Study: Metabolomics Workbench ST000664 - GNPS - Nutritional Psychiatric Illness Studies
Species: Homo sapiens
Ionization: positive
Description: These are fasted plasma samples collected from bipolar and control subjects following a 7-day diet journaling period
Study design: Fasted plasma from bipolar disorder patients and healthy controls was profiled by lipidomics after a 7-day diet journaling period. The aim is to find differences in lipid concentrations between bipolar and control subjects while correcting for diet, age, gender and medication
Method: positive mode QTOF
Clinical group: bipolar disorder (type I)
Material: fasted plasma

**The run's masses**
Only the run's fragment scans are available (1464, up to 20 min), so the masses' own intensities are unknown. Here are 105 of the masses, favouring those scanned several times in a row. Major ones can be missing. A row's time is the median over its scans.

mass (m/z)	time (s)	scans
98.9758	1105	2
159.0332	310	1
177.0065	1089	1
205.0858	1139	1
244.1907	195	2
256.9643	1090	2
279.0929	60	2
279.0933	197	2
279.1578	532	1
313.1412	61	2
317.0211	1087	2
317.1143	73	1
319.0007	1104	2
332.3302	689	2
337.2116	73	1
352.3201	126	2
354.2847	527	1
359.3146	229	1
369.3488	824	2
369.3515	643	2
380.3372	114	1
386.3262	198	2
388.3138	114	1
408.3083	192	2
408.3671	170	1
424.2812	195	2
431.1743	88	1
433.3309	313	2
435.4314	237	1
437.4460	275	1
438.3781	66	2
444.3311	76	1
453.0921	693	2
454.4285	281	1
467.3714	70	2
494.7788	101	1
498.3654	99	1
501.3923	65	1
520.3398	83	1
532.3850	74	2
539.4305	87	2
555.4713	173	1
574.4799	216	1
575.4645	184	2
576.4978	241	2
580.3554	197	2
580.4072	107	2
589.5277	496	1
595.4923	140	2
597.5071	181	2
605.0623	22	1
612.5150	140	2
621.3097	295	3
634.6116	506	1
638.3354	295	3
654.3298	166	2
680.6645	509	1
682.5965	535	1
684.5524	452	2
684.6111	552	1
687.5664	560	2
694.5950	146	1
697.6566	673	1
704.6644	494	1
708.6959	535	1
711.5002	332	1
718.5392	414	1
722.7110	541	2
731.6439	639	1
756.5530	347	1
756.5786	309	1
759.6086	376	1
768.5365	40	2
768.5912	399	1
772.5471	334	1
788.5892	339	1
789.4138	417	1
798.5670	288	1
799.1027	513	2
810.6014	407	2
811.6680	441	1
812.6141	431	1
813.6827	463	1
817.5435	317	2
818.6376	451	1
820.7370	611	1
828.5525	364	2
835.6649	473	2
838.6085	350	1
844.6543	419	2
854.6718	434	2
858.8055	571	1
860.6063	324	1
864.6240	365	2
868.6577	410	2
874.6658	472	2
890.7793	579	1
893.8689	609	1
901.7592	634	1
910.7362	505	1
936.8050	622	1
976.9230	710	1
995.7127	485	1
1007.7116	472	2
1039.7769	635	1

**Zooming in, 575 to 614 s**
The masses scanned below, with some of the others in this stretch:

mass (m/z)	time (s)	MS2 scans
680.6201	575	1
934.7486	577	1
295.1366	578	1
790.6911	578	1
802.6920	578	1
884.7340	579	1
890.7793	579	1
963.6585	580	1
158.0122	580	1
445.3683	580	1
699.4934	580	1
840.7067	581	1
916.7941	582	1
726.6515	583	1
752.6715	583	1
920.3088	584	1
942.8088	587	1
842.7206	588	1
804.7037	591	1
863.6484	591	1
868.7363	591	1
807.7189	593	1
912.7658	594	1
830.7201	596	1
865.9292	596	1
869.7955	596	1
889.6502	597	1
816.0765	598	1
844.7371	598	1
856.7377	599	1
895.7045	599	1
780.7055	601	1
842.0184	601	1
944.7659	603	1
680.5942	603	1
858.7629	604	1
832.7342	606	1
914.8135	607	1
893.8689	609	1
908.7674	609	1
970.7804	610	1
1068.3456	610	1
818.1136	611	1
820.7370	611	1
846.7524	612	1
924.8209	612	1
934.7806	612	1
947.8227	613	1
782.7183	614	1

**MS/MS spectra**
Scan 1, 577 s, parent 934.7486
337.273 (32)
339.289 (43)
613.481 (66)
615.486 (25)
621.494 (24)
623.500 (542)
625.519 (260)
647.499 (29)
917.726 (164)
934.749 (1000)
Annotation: Mass differences fit NH3 to 917.726. Ion C59H100NO7+, likely [M+NH4]+ of C59H96O7; structure open. Likely class: Glycerolipids.

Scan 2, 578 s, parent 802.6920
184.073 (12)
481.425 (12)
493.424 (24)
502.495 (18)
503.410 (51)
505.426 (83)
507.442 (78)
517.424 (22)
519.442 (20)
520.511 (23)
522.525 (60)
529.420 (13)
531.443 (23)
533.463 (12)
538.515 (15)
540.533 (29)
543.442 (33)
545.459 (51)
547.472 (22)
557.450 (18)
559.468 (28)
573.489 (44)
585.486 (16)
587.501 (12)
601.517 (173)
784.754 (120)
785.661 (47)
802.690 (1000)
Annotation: Peaks explained: 601.517 C39H69O4+, 505.426 C32H57O4+. Best ion formula, uncertain: C50H92NO6+. Likely class: Glycerolipids.

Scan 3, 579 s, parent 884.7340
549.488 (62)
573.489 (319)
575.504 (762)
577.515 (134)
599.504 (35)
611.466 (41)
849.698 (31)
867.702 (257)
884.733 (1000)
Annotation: Fragments: 867.702 C55H95O7+, 575.504 C37H67O4+, 573.489 C37H65O4+. Best ion formula, uncertain: C55H98NO7+.

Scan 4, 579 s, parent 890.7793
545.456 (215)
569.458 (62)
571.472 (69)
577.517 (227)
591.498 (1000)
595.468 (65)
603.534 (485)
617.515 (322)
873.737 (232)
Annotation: Ion formula C55H104NO7+; adduct and structure open. Likely class: Glycerolipids.

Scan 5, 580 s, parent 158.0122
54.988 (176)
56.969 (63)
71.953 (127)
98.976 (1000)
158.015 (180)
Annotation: Likely inorganic or metal-containing ion.

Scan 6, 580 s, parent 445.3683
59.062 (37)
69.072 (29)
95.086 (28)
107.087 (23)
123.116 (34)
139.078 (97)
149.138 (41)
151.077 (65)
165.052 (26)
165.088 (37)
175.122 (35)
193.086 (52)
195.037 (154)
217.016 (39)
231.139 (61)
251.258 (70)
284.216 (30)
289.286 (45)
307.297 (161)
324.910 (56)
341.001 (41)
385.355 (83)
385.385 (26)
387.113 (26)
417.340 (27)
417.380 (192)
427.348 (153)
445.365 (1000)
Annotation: Mass differences fit C2H4 to 417.340. Best ion formula, uncertain: C29H49O3+. This scan alone may not settle the call.

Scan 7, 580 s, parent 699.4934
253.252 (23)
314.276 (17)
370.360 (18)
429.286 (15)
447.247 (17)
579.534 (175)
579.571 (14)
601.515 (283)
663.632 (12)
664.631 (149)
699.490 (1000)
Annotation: Mass differences fit H3PO4 to 601.515. Assigned ions: 601.515 C37H70NaO4+, 579.534 C35H72NaO4+, 447.247 C20H41NaO7P+, 253.252 C17H33O+. Ion C37H73NaO8P+, likely [M+Na]+ of C37H73O8P; structure open. Likely class: Glycerophospholipids.

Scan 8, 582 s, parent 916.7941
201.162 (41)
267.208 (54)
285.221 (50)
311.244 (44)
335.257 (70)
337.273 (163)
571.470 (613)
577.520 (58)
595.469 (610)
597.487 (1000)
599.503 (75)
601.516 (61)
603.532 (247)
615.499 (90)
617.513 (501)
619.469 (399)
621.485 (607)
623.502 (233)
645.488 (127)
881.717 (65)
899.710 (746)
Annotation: Ion formula C57H106NO7+; adduct and structure open. This scan alone may not settle the call.

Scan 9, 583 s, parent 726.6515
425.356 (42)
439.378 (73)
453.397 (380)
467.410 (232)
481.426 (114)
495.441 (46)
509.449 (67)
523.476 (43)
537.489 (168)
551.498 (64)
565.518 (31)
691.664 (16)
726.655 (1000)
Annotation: Best ion formula, uncertain: C44H88NO6+.

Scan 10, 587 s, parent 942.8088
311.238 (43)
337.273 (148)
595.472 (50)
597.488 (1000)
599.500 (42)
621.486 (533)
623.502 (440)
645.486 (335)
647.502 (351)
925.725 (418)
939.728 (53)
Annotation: Ion formula C57H109NNaO7+; adduct and structure open. This ion alone may not settle the call.

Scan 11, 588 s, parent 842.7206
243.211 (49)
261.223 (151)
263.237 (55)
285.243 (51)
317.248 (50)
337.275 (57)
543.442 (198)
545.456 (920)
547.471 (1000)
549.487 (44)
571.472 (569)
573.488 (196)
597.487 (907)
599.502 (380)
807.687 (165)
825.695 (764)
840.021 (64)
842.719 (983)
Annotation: Assigned ions: 825.695 C53H93O6+, 599.502 C39H67O4+, 597.487 C39H65O4+, 571.472 C37H63O4+, 547.471 C35H63O4+, 545.456 C35H61O4+. [M+NH4]+ of TG 50:5, C53H92O6 (rule-based lipid annotation).

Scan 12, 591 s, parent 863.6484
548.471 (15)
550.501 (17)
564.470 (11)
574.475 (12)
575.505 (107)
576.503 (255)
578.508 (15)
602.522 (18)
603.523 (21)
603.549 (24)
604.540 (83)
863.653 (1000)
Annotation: Appears at about the same time as scan 11, and together they fit one molecule, C53H92O6, as [M+NH4]+ there and [M+K]+ here. The ion is then C53H92KO6+.

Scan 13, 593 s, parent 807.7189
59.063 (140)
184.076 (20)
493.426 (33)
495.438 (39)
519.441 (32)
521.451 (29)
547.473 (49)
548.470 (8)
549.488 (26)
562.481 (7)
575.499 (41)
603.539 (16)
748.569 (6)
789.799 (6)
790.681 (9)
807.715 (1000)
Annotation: Best ion formula, uncertain: C49H95N2O6+. This ion alone may not settle the call.

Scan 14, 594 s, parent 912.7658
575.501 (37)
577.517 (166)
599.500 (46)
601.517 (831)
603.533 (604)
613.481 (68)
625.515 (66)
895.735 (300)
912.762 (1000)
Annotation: Fragments: 895.735 C57H99O7+, 625.515 C41H69O4+, 613.481 C39H65O5+, 603.533 C39H71O4+, 601.517 C39H69O4+, 577.517 C37H69O4+. Best ion formula, uncertain: C57H102NO7+.

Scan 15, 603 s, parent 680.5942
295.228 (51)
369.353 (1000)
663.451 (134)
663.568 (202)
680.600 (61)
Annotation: Mass differences fit NH3 to 663.568. Ion C45H78NO3+, likely [M+NH4]+ of C45H74O3; structure open. Likely class: Steroids and steroid derivatives.

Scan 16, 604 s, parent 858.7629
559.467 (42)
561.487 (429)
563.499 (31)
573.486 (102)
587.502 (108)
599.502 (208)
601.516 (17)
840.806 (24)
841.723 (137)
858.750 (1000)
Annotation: Ion C54H100NO6+, likely [M+NH4]+ of C54H96O6; structure open. Likely class: Glycerolipids.

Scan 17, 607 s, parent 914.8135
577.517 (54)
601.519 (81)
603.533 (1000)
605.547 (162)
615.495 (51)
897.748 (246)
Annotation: Ion C58H108NO6+, likely [M+NH4]+ of C58H104O6; structure open. Likely class: Glycerolipids.

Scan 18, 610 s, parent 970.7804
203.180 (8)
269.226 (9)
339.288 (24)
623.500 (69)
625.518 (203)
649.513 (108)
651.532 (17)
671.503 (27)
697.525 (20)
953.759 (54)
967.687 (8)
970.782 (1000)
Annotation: Ion formula C63H104NO6+; adduct and structure open. Likely class: Glycerolipids.

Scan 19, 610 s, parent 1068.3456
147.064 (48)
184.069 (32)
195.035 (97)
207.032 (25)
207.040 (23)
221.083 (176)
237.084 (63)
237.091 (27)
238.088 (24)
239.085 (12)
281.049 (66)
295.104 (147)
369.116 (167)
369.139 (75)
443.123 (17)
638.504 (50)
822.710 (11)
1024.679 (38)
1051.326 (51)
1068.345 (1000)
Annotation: Likely siloxane background ion.

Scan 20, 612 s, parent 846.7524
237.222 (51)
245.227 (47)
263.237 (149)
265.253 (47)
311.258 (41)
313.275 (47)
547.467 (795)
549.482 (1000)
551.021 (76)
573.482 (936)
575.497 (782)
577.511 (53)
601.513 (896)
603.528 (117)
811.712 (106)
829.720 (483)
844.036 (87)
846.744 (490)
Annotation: Ion formula C53H100NO6+; adduct and structure open.

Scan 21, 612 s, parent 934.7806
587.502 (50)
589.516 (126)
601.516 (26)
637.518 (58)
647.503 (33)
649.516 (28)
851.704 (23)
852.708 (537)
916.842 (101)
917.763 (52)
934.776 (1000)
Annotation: Formula only (level 4): ion C60H104NO6+; adduct uncertain.

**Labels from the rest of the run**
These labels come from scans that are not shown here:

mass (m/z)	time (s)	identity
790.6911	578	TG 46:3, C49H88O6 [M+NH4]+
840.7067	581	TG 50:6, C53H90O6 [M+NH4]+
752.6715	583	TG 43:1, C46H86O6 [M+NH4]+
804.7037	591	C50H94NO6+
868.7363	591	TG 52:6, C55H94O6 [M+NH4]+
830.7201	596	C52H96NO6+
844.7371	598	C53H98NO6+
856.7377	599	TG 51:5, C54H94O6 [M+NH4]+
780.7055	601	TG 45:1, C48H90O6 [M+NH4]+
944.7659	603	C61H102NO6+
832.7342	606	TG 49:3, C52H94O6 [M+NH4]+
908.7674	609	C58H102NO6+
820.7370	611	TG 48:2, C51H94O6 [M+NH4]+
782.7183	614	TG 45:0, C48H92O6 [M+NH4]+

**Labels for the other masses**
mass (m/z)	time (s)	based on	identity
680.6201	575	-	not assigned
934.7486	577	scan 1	probably C59H96O7 [M+NH4]+
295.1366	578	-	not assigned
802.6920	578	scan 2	tentatively C50H92NO6+
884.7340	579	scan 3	tentatively C55H98NO7+
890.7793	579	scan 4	C55H104NO7+
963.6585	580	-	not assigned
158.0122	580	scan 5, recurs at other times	probably an inorganic or metal-containing ion (perhaps background, or a peak's tail)
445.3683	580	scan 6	tentatively C29H49O3+
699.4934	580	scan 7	probably C37H73O8P [M+Na]+
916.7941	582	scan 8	probably C57H106NO7+
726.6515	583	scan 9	tentatively C44H88NO6+
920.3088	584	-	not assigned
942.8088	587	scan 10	probably C57H109NNaO7+
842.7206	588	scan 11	TG 50:5, C53H92O6 [M+NH4]+
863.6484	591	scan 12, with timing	probably [M+K]+ of the molecule that gives 842.7206 (TG 50:5)
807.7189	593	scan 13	tentatively C49H95N2O6+
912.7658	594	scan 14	tentatively C57H102NO7+
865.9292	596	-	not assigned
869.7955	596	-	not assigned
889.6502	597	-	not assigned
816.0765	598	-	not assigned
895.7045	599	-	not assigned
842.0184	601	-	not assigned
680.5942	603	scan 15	probably C45H74O3 [M+NH4]+
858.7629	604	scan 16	probably C54H96O6 [M+NH4]+
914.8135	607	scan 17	probably C58H104O6 [M+NH4]+
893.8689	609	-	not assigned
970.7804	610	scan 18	C63H104NO6+
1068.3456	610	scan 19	probably a siloxane background ion
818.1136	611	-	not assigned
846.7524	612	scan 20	probably C53H100NO6+
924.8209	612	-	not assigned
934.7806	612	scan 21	C60H104NO6+
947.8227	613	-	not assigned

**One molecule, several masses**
- At 588 s, 2 masses probably come from one molecule, TG 50:5 (C53H92O6): 842.7206 [M+NH4]+ and 863.6484 [M+K]+.